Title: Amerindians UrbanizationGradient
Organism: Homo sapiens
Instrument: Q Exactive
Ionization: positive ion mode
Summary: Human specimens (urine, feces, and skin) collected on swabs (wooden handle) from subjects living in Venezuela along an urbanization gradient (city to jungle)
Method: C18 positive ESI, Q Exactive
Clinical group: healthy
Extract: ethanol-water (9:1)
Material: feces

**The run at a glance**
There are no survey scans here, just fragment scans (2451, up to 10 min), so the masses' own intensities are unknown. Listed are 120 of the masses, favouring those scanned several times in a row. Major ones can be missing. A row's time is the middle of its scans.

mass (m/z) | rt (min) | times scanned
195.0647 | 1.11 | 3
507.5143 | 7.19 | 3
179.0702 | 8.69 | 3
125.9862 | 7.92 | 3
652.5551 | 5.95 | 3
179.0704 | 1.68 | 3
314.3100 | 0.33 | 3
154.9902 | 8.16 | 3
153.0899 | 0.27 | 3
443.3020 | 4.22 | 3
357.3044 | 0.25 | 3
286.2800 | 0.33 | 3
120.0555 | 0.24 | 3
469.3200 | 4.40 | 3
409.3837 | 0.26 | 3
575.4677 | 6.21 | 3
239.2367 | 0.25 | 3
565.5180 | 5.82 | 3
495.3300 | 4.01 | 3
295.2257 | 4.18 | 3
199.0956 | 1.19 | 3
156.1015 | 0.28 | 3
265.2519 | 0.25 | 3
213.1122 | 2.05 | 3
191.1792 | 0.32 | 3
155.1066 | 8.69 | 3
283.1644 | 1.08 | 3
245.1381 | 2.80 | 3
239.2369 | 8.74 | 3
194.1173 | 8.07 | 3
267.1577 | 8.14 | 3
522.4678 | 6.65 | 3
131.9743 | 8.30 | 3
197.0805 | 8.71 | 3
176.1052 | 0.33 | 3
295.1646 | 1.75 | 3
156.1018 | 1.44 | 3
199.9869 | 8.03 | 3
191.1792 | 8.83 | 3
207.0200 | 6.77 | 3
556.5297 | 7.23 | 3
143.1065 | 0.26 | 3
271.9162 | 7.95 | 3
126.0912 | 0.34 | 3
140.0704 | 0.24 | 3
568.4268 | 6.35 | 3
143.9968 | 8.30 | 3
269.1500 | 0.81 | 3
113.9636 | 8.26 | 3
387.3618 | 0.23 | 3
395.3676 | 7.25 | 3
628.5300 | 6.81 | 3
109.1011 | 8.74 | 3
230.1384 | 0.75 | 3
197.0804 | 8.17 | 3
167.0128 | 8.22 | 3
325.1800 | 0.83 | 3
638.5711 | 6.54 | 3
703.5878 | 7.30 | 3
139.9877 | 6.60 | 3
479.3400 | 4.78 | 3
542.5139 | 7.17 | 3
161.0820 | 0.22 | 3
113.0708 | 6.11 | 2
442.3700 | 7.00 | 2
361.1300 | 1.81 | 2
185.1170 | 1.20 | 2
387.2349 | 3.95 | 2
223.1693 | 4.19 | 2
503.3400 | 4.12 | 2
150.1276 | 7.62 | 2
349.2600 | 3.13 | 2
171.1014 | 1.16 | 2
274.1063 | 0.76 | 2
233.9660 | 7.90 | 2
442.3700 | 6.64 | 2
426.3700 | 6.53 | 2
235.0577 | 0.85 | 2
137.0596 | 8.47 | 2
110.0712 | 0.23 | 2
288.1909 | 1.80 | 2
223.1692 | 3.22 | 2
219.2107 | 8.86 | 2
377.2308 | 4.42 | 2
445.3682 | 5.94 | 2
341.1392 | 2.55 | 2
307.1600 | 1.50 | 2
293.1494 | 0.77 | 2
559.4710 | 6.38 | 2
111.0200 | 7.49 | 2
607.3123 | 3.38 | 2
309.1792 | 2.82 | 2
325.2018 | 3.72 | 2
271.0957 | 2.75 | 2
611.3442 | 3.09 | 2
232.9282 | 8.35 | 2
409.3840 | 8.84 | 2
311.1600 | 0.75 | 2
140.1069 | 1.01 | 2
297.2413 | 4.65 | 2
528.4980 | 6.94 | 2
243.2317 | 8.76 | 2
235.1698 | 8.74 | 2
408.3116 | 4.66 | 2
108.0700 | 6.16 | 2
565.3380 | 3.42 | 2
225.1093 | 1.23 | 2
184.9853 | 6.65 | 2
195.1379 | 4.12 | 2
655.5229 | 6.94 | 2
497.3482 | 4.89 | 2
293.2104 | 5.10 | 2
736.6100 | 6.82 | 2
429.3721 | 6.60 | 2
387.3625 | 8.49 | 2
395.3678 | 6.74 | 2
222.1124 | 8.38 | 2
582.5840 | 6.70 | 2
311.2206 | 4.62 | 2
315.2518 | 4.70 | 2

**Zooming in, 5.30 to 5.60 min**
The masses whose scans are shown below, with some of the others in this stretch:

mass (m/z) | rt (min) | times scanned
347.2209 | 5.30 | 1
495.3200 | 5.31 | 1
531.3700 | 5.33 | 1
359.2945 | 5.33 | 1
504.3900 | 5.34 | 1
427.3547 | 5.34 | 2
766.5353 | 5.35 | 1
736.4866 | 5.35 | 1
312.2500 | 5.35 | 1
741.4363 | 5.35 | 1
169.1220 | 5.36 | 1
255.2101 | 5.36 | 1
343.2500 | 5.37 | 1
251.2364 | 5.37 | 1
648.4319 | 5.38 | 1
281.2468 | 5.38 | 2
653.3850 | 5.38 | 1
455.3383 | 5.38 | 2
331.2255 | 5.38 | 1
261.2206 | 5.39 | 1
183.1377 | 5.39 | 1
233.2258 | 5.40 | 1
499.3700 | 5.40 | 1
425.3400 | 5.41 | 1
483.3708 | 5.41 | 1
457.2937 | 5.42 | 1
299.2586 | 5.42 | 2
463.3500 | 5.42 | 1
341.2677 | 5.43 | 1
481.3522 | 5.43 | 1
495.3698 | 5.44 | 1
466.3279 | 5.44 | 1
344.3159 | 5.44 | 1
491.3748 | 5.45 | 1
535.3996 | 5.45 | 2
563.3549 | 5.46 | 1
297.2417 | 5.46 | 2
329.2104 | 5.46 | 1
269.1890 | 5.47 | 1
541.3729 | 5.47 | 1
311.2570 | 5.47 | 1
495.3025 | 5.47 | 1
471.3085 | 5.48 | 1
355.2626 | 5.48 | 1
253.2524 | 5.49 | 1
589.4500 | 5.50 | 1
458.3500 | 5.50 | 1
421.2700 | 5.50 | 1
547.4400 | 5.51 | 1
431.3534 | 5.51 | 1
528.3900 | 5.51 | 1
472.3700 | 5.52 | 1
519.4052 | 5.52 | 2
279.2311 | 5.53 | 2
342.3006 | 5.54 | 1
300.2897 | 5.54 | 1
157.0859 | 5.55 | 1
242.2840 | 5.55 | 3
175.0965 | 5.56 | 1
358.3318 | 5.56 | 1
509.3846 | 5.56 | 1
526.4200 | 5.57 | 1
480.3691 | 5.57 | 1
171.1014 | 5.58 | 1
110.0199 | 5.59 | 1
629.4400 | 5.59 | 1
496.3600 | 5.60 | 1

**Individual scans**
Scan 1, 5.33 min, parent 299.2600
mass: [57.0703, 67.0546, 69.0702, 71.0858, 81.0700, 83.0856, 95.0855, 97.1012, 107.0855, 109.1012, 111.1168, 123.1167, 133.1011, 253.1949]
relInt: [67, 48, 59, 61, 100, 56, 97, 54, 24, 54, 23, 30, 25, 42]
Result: Composition C18H35O3+; not identified further. (p = 1.00). Likely class: Fatty Acyls.
Fragment ions: m/z 57.0703 C4H9+; m/z 67.0546 C5H7+; m/z 69.0702 C5H9+; m/z 71.0858 C5H11+; m/z 81.0700 C6H9+; m/z 83.0856 C6H11+; m/z 95.0855 C7H11+; m/z 97.1012 C7H13+; m/z 107.0855 C8H11+; m/z 109.1012 C8H13+ (loss of C10H22O3); m/z 111.1168 C8H15+ (loss of C10H20O3); m/z 123.1167 C9H15+ (loss of C9H20O3)

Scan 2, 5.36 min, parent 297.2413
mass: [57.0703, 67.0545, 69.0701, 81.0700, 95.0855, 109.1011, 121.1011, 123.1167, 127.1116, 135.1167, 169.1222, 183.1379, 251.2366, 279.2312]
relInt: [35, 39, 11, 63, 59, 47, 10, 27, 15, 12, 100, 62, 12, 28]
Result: Composition C18H33O3+; not identified further. (p = 1.00).
Fragment ions: m/z 57.0703 C4H9+; m/z 67.0545 C5H7+; m/z 69.0701 C5H9+; m/z 81.0700 C6H9+; m/z 95.0855 C7H11+; m/z 109.1011 C8H13+ (loss of C10H20O3); m/z 123.1167 C9H15+ (loss of C9H18O3); m/z 127.1116 C8H15O+ (loss of C10H18O2); m/z 169.1222 C10H17O2+ (loss of C8H16O); m/z 183.1379 C11H19O2+ (loss of C7H14O); m/z 251.2366 C17H31O+ (loss of CH2O2); m/z 279.2312 C18H31O2+ (loss of H2O)

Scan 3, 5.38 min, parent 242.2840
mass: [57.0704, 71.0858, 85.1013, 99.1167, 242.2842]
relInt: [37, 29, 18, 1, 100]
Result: Composition C16H36N+; not identified further. (p = 1.00). Likely class: Organonitrogen compounds.
Fragment ions: m/z 57.0704 C4H9+ (loss of C12H27N); m/z 71.0858 C5H11+ (loss of C11H25N); m/z 85.1013 C6H13+ (loss of C10H23N); m/z 242.2842 precursor

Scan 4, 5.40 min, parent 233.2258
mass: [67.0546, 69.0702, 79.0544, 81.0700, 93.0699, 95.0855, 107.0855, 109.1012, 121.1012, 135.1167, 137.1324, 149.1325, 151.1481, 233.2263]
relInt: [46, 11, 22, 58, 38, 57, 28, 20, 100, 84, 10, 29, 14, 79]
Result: Composition C17H29+; not identified further. (p = 1.00).
Ranked candidates for C17H30O [M+H-H2O]+: 0.11 heptadeca-7,9,12-trien-6-ol, CCCCC=CCC=CC=CC(O)CCCCC; 0.04 C=CCCCCCC(O)C=CC=CCCCCC (in silico); 0.85 not listed
Fragment ions: m/z 67.0546 C5H7+ (loss of C12H22); m/z 69.0702 C5H9+ (loss of C12H20); m/z 79.0544 C6H7+ (loss of C11H22); m/z 81.0700 C6H9+ (loss of C11H20); m/z 93.0699 C7H9+ (loss of C10H20); m/z 95.0855 C7H11+ (loss of C10H18); m/z 107.0855 C8H11+ (loss of C9H18); m/z 109.1012 C8H13+ (loss of C9H16); m/z 137.1324 C10H17+ (loss of C7H12); m/z 149.1325 C11H17+ (loss of C6H12); m/z 151.1481 C11H19+ (loss of C6H10); m/z 233.2263 precursor

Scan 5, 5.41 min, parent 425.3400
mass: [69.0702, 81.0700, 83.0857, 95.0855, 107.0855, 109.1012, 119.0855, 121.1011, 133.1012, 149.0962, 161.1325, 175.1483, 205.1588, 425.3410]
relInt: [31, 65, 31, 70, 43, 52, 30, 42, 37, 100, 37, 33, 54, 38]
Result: Composition C29H45O2+; not identified further. (p = 1.00).
Fragment ions: m/z 69.0702 C5H9+; m/z 81.0700 C6H9+; m/z 83.0857 C6H11+; m/z 95.0855 C7H11+; m/z 107.0855 C8H11+; m/z 109.1012 C8H13+; m/z 119.0855 C9H11+; m/z 149.0962 C10H13O+; m/z 161.1325 C12H17+; m/z 175.1483 C13H19+; m/z 205.1588 C14H21O+; m/z 425.3410 precursor

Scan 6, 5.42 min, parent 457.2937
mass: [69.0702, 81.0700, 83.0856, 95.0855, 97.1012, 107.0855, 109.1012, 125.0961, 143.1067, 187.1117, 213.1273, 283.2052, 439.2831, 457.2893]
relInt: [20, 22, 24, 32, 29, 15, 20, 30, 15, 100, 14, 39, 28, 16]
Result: Best ion formula, uncertain: C28H41O5+. (p = 0.87).
Fragment ions: m/z 69.0702 C5H9+; m/z 81.0700 C6H9+; m/z 83.0856 C6H11+; m/z 95.0855 C7H11+; m/z 97.1012 C7H13+; m/z 107.0855 C8H11+; m/z 109.1012 C8H13+; m/z 125.0961 C8H13O+; m/z 143.1067 C8H15O2+; m/z 187.1117 C13H15O+; m/z 213.1273 C15H17O+; m/z 283.2052 C20H27O+ (loss of C8H14O4); m/z 439.2831 C28H39O4+ (loss of H2O)

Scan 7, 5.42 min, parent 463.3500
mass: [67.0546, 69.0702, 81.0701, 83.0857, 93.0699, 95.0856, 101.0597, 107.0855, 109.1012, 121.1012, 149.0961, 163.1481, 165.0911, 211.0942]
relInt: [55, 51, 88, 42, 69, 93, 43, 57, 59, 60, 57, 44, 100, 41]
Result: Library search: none. Tentative formulas, best first: C27H47N2O4+, score 0.12. Small ions: 163.1481 C12H19+, 109.1012 C8H13+, 107.0855 C8H11+, 95.0856 C7H11+, 93.0699 C7H9+, 83.0857 C6H11+, 81.0701 C6H9+, 69.0702 C5H9+, 67.0546 C5H7+.

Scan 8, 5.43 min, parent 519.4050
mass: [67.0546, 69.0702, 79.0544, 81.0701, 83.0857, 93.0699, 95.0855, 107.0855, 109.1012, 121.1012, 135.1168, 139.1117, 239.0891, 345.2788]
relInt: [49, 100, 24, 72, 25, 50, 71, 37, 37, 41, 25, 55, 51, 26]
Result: Likely formula C32H54O5 ([M+H]+, ion C32H55O5+). (p = 0.74).
Fragment ions: m/z 67.0546 C5H7+; m/z 69.0702 C5H9+; m/z 79.0544 C6H7+; m/z 81.0701 C6H9+; m/z 83.0857 C6H11+; m/z 93.0699 C7H9+; m/z 95.0855 C7H11+; m/z 107.0855 C8H11+; m/z 109.1012 C8H13+; m/z 139.1117 C9H15O+; m/z 345.2788 C23H37O2+ (loss of C9H18O3)

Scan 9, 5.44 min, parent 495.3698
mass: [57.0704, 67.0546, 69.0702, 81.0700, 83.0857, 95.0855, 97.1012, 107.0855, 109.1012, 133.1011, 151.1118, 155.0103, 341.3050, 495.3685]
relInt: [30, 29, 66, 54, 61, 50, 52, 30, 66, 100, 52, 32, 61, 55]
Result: Best ion formula, uncertain: C29H51O6+. May be an in-source fragment. (p = 0.50).
Fragment ions: m/z 57.0704 C4H9+; m/z 67.0546 C5H7+; m/z 69.0702 C5H9+; m/z 81.0700 C6H9+; m/z 83.0857 C6H11+; m/z 95.0855 C7H11+; m/z 97.1012 C7H13+; m/z 107.0855 C8H11+; m/z 109.1012 C8H13+; m/z 151.1118 C10H15O+; m/z 341.3050 C21H41O3+ (loss of C8H10O3); m/z 495.3685 precursor

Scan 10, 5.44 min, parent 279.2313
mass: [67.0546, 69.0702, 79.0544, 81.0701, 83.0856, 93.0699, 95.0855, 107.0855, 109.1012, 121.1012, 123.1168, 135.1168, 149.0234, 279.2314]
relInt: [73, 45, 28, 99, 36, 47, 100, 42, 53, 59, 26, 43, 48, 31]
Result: Composition C18H31O2+; not identified further. (p = 1.00). Likely class: Fatty Acyls.
Fragment ions: m/z 67.0546 C5H7+; m/z 69.0702 C5H9+; m/z 79.0544 C6H7+; m/z 81.0701 C6H9+ (loss of C12H22O2); m/z 83.0856 C6H11+ (loss of C12H20O2); m/z 93.0699 C7H9+ (loss of C11H22O2); m/z 95.0855 C7H11+ (loss of C11H20O2); m/z 107.0855 C8H11+ (loss of C10H20O2); m/z 109.1012 C8H13+ (loss of C10H18O2); m/z 123.1168 C9H15+ (loss of C9H16O2); m/z 279.2314 precursor

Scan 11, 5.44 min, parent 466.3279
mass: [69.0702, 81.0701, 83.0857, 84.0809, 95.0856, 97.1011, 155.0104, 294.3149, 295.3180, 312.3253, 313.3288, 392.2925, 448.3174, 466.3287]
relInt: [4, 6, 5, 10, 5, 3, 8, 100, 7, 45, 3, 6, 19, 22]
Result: Likely formula C23H48NO6P ([M+H]+, ion C23H49NO6P+). (p = 0.96). Likely class: Glycerophospholipids.
Fragment ions: m/z 69.0702 C5H9+; m/z 81.0701 C6H9+; m/z 83.0857 C6H11+; m/z 84.0809 C5H10N+; m/z 95.0856 C7H11+; m/z 155.0104 C3H8O5P+; m/z 294.3149 C20H40N+ (loss of C3H9O6P); m/z 312.3253 C20H42NO+ (loss of C3H7O5P); m/z 392.2925 C20H43NO4P+ (loss of C3H6O2); m/z 448.3174 C23H47NO5P+ (loss of H2O); m/z 466.3287 precursor

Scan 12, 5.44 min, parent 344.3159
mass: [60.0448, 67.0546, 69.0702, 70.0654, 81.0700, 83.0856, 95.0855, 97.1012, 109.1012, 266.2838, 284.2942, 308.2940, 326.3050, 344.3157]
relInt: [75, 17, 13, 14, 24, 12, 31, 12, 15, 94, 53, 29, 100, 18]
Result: [M+H]+ of Cer 20:0;O2, C20H41NO3. (p = 0.91).
Fragment ions: m/z 60.0448 C2H6NO+; m/z 67.0546 C5H7+; m/z 69.0702 C5H9+; m/z 70.0654 C4H8N+; m/z 81.0700 C6H9+; m/z 83.0856 C6H11+; m/z 95.0855 C7H11+; m/z 97.1012 C7H13+; m/z 109.1012 C8H13+; m/z 266.2838 C18H36N+ (loss of C2H6O3); m/z 284.2942 C18H38NO+ (loss of C2H4O2); m/z 308.2940 C20H38NO+ (loss of 2 H2O); m/z 326.3050 C20H40NO2+ (loss of H2O); m/z 344.3157 precursor

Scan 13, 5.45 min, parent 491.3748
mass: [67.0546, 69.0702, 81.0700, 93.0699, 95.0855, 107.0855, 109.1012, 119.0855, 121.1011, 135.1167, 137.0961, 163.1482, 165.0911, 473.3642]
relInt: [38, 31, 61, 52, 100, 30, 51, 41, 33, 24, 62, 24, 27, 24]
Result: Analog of Panaxatriol (CC1(C)CCCC(C)(C2CCC3(C)C2C(O)CC2C4(C)CCC(O)C(C)(C)C4C(O)CC23C)O1); mass difference +13.9793, +O -H2. Formula C30H50O5, [M+H]+. Likely change: CH2 oxidized to a carbonyl. The link is tentative.
Fragment ions: m/z 67.0546 C5H7+; m/z 69.0702 C5H9+; m/z 81.0700 C6H9+; m/z 93.0699 C7H9+; m/z 95.0855 C7H11+; m/z 107.0855 C8H11+; m/z 109.1012 C8H13+; m/z 119.0855 C9H11+; m/z 137.0961 C9H13O+; m/z 163.1482 C12H19+; m/z 165.0911 C10H13O2+

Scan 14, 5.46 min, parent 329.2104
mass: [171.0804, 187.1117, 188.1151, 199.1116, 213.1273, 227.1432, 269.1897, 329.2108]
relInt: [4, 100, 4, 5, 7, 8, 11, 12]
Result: Likely formula C21H28O3 ([M+H]+, ion C21H29O3+). (p = 0.99). Likely class: Prenol lipids.
Ranked candidates for C21H28O3 [M+H]+: 0.49 methyl 7-oxodehydroabietate, COC(=O)C1(C)CCCC2(C)c3ccc(C(C)C)cc3C(=O)CC12; 0.14 COC(=O)C1(C)CCCC2(C)c3cc(O)c(C(C)C)cc3C=CC12; 0.06 C=C(C)c1cc(O)cc2c1CCC1C(C)(C(=O)OC)CCCC21C; 0.31 not listed
Fragment ions: m/z 171.0804 C12H11O+ (loss of C9H18O2); m/z 187.1117 C13H15O+ (loss of C8H14O2); m/z 199.1116 C14H15O+ (loss of C7H14O2); m/z 213.1273 C15H17O+ (loss of C6H12O2); m/z 227.1432 C16H19O+ (loss of C5H10O2); m/z 269.1897 C19H25O+ (loss of C2H4O2); m/z 329.2108 precursor

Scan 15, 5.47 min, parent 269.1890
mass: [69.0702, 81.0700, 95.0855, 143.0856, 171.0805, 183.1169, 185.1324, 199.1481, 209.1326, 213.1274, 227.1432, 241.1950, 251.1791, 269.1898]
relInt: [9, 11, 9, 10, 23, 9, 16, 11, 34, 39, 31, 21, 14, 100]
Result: Composition C19H25O+; not identified further. (p = 1.00).
Fragment ions: m/z 69.0702 C5H9+; m/z 81.0700 C6H9+ (loss of C13H16O); m/z 95.0855 C7H11+ (loss of C12H14O); m/z 143.0856 C11H11+ (loss of C8H14O); m/z 171.0805 C12H11O+ (loss of C7H14); m/z 183.1169 C14H15+ (loss of C5H10O); m/z 185.1324 C14H17+ (loss of C5H8O); m/z 199.1481 C15H19+ (loss of C4H6O); m/z 209.1326 C16H17+ (loss of C3H8O); m/z 213.1274 C15H17O+ (loss of C4H8); m/z 227.1432 C16H19O+ (loss of C3H6); m/z 241.1950 C18H25+ (loss of CO); m/z 251.1791 C19H23+ (loss of H2O); m/z 269.1898 precursor

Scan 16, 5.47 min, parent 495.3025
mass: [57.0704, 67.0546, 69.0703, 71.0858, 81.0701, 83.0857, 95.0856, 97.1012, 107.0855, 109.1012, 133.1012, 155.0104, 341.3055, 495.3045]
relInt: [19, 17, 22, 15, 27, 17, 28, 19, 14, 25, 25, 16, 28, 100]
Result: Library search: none. Tentative formulas, best first: C26H43N2O7+, score 0.15. Small ions: 109.1012 C8H13+, 107.0855 C8H11+, 97.1012 C7H13+, 95.0856 C7H11+, 83.0857 C6H11+, 81.0701 C6H9+, 71.0858 C5H11+, 69.0703 C5H9+, 67.0546 C5H7+, 57.0704 C4H9+.

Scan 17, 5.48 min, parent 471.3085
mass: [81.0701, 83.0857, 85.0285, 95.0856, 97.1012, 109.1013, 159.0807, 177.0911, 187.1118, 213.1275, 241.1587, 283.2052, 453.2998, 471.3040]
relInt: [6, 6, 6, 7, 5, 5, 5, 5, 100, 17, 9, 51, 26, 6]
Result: Likely formula C29H42O5 ([M+H]+, ion C29H43O5+). (p = 0.88). Likely class: Prenol lipids.
Ranked candidates for C29H42O5 [M+H]+: 0.15 CC(C)c1ccc2c(c1)C(=O)CC1C(C)(COC(=O)CCCCCCCC(=O)O)CCCC21C (in silico); 0.85 not listed
Fragment ions: m/z 81.0701 C6H9+; m/z 83.0857 C6H11+; m/z 85.0285 C4H5O2+; m/z 95.0856 C7H11+; m/z 97.1012 C7H13+; m/z 109.1013 C8H13+; m/z 159.0807 C11H11O+; m/z 177.0911 C11H13O2+; m/z 187.1118 C13H15O+; m/z 213.1275 C15H17O+; m/z 241.1587 C17H21O+; m/z 283.2052 C20H27O+ (loss of C9H16O4); m/z 453.2998 C29H41O4+ (loss of H2O)

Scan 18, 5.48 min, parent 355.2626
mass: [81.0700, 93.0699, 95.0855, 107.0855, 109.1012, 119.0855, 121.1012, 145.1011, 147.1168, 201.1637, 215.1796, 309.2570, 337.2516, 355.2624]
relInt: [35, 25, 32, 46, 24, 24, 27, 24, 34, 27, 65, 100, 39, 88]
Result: Composition C24H35O2+; not identified further. (p = 1.00). Likely class: Steroids and steroid derivatives.
Fragment ions: m/z 81.0700 C6H9+; m/z 93.0699 C7H9+; m/z 95.0855 C7H11+; m/z 107.0855 C8H11+; m/z 109.1012 C8H13+; m/z 119.0855 C9H11+; m/z 145.1011 C11H13+; m/z 147.1168 C11H15+; m/z 201.1637 C15H21+ (loss of C9H14O2); m/z 215.1796 C16H23+ (loss of C8H12O2); m/z 309.2570 C23H33+ (loss of CH2O2); m/z 337.2516 C24H33O+ (loss of H2O); m/z 355.2624 precursor

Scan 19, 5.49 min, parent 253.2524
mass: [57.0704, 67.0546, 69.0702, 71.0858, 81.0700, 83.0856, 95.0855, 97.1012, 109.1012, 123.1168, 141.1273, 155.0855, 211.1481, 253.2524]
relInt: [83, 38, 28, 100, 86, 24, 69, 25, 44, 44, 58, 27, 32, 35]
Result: Composition C17H33O+; not identified further. (p = 1.00). Likely class: Fatty Acyls.
Fragment ions: m/z 57.0704 C4H9+ (loss of C13H24O); m/z 67.0546 C5H7+ (loss of C12H26O); m/z 69.0702 C5H9+ (loss of C12H24O); m/z 71.0858 C5H11+ (loss of C12H22O); m/z 81.0700 C6H9+ (loss of C11H24O); m/z 83.0856 C6H11+ (loss of C11H22O); m/z 95.0855 C7H11+ (loss of C10H22O); m/z 97.1012 C7H13+ (loss of C10H20O); m/z 109.1012 C8H13+ (loss of C9H20O); m/z 123.1168 C9H15+ (loss of C8H18O); m/z 141.1273 C9H17O+ (loss of C8H16); m/z 253.2524 precursor

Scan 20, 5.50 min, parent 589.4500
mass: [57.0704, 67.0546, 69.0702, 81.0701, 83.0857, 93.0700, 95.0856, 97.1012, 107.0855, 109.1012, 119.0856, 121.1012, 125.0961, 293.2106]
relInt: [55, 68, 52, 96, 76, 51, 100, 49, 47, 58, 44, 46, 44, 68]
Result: Composition C36H61O6+; not identified further. (p = 0.95).
Fragment ions: m/z 57.0704 C4H9+; m/z 67.0546 C5H7+; m/z 69.0702 C5H9+; m/z 81.0701 C6H9+; m/z 83.0857 C6H11+; m/z 93.0700 C7H9+; m/z 95.0856 C7H11+; m/z 97.1012 C7H13+; m/z 107.0855 C8H11+; m/z 109.1012 C8H13+; m/z 119.0856 C9H11+; m/z 125.0961 C8H13O+; m/z 293.2106 C18H29O3+

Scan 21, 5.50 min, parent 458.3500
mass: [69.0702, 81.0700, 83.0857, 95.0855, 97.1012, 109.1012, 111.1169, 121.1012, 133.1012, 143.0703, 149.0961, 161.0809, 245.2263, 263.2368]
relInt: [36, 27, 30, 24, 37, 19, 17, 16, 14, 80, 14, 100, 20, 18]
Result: Likely formula C25H44O6 ([M+NH4]+, ion C25H48NO6+). (p = 0.96). Likely class: Fatty Acyls.
Ranked candidates for C25H44O6 [M+NH4]+: 0.10 CCCCCCC(CC=CCCCCCCCC(=O)O)OC(=O)CCCCCC(=O)O (in silico); 0.90 not listed
Fragment ions: m/z 69.0702 C5H9+; m/z 81.0700 C6H9+; m/z 83.0857 C6H11+; m/z 95.0855 C7H11+; m/z 97.1012 C7H13+; m/z 109.1012 C8H13+; m/z 111.1169 C8H15+; m/z 143.0703 C7H11O3+; m/z 149.0961 C10H13O+; m/z 161.0809 C7H13O4+; m/z 245.2263 C18H29+; m/z 263.2368 C18H31O+ (loss of C7H17NO5)

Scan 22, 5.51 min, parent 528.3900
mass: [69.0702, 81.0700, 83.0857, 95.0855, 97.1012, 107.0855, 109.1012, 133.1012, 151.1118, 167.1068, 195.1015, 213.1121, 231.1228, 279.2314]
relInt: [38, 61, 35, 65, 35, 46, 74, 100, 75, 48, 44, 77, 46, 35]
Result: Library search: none. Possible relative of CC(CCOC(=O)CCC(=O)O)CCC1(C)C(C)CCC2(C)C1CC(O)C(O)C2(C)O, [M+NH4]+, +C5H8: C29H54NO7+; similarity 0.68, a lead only. Tentative formulas, best first: C29H54NO7+, score 0.43. Small ions: 109.1012 C8H13+, 107.0855 C8H11+, 97.1012 C7H13+, 95.0855 C7H11+, 83.0857 C6H11+, 81.0700 C6H9+, 69.0702 C5H9+.

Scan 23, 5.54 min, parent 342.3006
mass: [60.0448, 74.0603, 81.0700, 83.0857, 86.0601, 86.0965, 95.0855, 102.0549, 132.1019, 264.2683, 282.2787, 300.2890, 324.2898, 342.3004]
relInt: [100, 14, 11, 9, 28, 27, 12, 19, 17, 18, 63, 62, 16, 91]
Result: Likely the lipid Cer 20:0;O3 (C20H41NO4, [M+H-H2O]+). (p = 0.71).
Fragment ions: m/z 60.0448 C2H6NO+; m/z 74.0603 C3H8NO+; m/z 81.0700 C6H9+; m/z 83.0857 C6H11+; m/z 86.0601 C4H8NO+; m/z 86.0965 C5H12N+; m/z 95.0855 C7H11+; m/z 102.0549 C4H8NO2+; m/z 132.1019 C6H14NO2+; m/z 264.2683 C18H34N+ (loss of C2H6O3); m/z 282.2787 C18H36NO+ (loss of C2H4O2); m/z 300.2890 C18H38NO2+ (loss of C2H2O); m/z 324.2898 C20H38NO2+ (loss of H2O); m/z 342.3004 precursor

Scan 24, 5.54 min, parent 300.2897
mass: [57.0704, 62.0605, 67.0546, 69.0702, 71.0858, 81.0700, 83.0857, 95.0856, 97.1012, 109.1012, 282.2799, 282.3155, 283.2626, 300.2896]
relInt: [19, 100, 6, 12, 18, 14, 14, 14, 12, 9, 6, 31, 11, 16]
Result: NAE 16:0, C18H37NO2, [M+H]+; N-acylethanolamine by its class-specific fragments.
Fragment ions: m/z 57.0704 C4H9+; m/z 62.0605 C2H8NO+; m/z 67.0546 C5H7+; m/z 69.0702 C5H9+; m/z 71.0858 C5H11+; m/z 81.0700 C6H9+; m/z 83.0857 C6H11+; m/z 95.0856 C7H11+; m/z 97.1012 C7H13+; m/z 109.1012 C8H13+; m/z 282.2799 C18H36NO+ (loss of H2O); m/z 283.2626 C18H35O2+ (loss of NH3); m/z 300.2896 precursor

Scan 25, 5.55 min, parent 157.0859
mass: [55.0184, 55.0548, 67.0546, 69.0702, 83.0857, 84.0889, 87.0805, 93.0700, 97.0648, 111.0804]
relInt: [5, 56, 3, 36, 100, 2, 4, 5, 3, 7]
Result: Composition C8H13O3+; not identified further. (p = 1.00).
Fragment ions: m/z 55.0184 C3H3O+ (loss of C5H10O2); m/z 55.0548 C4H7+ (loss of C4H6O3); m/z 69.0702 C5H9+ (loss of C3H4O3); m/z 83.0857 C6H11+ (loss of C2H2O3); m/z 93.0700 C7H9+ (loss of CH2O2 + H2O); m/z 111.0804 C7H11O+ (loss of CH2O2)

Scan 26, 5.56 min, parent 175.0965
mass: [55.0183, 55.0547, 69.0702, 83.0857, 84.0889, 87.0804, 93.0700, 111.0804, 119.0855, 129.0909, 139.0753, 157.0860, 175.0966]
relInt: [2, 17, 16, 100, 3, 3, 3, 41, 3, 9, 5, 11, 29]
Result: Suberic acid, C8H14O4, [M+H]+, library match (level 2). SMILES O=C(O)CCCCCCC(=O)O. Belongs to Fatty Acyls.
Fragment ions: m/z 55.0183 C3H3O+ (loss of C5H12O3); m/z 55.0547 C4H7+ (loss of C4H8O4); m/z 69.0702 C5H9+ (loss of C3H6O4); m/z 83.0857 C6H11+ (loss of C2H4O4); m/z 87.0804 C5H11O+ (loss of C3H4O3); m/z 93.0700 C7H9+; m/z 111.0804 C7H11O+ (loss of CH2O2 + H2O); m/z 129.0909 C7H13O2+ (loss of CH2O2); m/z 139.0753 C8H11O2+ (loss of 2 H2O); m/z 157.0860 C8H13O3+ (loss of H2O); m/z 175.0966 precursor

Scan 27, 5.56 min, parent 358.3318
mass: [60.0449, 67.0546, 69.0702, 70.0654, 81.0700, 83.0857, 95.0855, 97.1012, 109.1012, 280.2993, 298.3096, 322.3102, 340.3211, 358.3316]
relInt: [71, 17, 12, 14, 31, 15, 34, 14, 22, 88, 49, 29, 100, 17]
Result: [M+H]+ of Cer 21:0;O2, C21H43NO3. (p = 0.94).
Fragment ions: m/z 60.0449 C2H6NO+; m/z 67.0546 C5H7+; m/z 69.0702 C5H9+; m/z 70.0654 C4H8N+; m/z 81.0700 C6H9+; m/z 83.0857 C6H11+; m/z 95.0855 C7H11+; m/z 97.1012 C7H13+; m/z 109.1012 C8H13+; m/z 280.2993 C19H38N+ (loss of C2H6O3); m/z 298.3096 C19H40NO+ (loss of C2H4O2); m/z 322.3102 C21H40NO+ (loss of 2 H2O); m/z 340.3211 C21H42NO2+ (loss of H2O); m/z 358.3316 precursor

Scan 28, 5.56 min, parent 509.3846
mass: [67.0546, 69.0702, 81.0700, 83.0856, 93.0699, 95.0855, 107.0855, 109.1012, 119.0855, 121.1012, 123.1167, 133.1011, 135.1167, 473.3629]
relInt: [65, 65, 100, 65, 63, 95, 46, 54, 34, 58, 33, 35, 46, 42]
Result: Likely formula C30H52O6 ([M+H]+, ion C30H53O6+). (p = 0.95).
Fragment ions: m/z 67.0546 C5H7+; m/z 69.0702 C5H9+; m/z 81.0700 C6H9+; m/z 83.0856 C6H11+; m/z 93.0699 C7H9+; m/z 95.0855 C7H11+; m/z 107.0855 C8H11+; m/z 109.1012 C8H13+; m/z 119.0855 C9H11+; m/z 123.1167 C9H15+; m/z 473.3629 C30H49O4+ (loss of 2 H2O)

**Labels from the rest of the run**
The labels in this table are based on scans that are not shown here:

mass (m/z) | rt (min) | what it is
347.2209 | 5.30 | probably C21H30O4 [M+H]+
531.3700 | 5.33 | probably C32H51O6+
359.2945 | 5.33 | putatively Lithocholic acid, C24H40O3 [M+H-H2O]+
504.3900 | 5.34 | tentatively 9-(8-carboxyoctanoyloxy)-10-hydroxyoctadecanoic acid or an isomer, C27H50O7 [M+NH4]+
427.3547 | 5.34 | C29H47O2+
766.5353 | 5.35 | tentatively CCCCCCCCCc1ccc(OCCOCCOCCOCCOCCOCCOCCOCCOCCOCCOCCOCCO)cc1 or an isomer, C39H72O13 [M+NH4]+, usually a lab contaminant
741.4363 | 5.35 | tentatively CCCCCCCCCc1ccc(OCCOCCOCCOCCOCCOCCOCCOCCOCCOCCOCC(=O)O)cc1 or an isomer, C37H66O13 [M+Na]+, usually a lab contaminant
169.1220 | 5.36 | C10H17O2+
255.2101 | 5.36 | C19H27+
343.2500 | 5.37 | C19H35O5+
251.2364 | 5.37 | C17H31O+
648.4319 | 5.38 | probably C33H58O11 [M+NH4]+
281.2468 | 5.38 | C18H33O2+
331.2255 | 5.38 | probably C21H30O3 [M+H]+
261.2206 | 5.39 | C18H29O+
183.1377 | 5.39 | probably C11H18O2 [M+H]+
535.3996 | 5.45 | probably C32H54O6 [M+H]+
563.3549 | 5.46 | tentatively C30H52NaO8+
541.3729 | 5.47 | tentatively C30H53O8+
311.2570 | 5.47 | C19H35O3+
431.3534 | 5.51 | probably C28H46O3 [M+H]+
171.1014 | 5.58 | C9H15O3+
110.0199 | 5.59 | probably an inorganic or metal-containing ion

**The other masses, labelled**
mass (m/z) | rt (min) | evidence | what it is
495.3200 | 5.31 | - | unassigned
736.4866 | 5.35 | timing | probably [M+NH4]+ of the molecule that gives 741.4363 (C37H66O13), usually a lab contaminant
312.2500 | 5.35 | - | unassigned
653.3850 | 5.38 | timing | probably [M+Na]+ of the molecule that gives 648.4319 (C33H58O11)
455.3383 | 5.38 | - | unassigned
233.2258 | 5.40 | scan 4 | C17H29+
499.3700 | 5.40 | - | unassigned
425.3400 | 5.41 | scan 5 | C29H45O2+
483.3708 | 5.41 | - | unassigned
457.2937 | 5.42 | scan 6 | tentatively C28H41O5+
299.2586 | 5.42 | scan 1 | C18H35O3+
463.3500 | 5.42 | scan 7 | unassigned
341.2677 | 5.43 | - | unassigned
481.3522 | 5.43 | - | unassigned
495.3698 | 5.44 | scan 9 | tentatively C29H51O6+
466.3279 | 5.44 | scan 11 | probably C23H48NO6P [M+H]+
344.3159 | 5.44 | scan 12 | Cer 20:0;O2, C20H41NO3 [M+H]+
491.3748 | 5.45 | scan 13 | probably C30H50O5 [M+H]+
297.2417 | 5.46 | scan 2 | C18H33O3+
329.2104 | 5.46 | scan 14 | probably C21H28O3 [M+H]+
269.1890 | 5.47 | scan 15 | C19H25O+
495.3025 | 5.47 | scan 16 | unassigned
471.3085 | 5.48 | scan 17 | probably C29H42O5 [M+H]+
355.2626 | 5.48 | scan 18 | C24H35O2+
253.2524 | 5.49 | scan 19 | C17H33O+
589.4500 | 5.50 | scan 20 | C36H61O6+
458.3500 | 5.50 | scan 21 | probably C25H44O6 [M+NH4]+
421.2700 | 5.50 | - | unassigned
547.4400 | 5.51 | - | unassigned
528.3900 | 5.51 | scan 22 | unassigned
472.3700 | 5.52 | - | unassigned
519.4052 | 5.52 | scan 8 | probably C32H54O5 [M+H]+
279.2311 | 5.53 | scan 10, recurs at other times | C18H31O2+ (perhaps background, or a peak's tail)
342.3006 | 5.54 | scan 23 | likely Cer 20:0;O3, C20H41NO4 [M+H-H2O]+
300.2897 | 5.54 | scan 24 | NAE 16:0, C18H37NO2 [M+H]+
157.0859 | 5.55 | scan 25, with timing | probably [M+H-H2O]+ of the molecule that gives 175.0965 (putatively Suberic acid)
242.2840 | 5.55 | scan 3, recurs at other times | C16H36N+ (perhaps background, or a peak's tail)
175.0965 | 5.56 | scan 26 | putatively Suberic acid, C8H14O4 [M+H]+
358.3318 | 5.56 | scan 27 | Cer 21:0;O2, C21H43NO3 [M+H]+
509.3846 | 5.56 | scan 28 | probably C30H52O6 [M+H]+
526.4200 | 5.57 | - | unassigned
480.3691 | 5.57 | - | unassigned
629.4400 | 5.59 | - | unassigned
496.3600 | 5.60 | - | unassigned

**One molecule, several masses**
- At 5.35 min, 2 masses probably come from one molecule, tentatively CCCCCCCCCc1ccc(OCCOCCOCCOCCOCCOCCOCCOCCOCCOCCOCC(=O)O)cc1 or an isomer (C37H66O13), usually a lab contaminant: 741.4363 [M+Na]+ and 736.4866 [M+NH4]+.
- At 5.38 min, 2 masses probably come from one molecule, C33H58O11: 648.4319 [M+NH4]+ and 653.3850 [M+Na]+.
- At 5.56 min, 2 masses probably come from one molecule, putatively Suberic acid (C8H14O4): 175.0965 [M+H]+ and 157.0859 [M+H-H2O]+.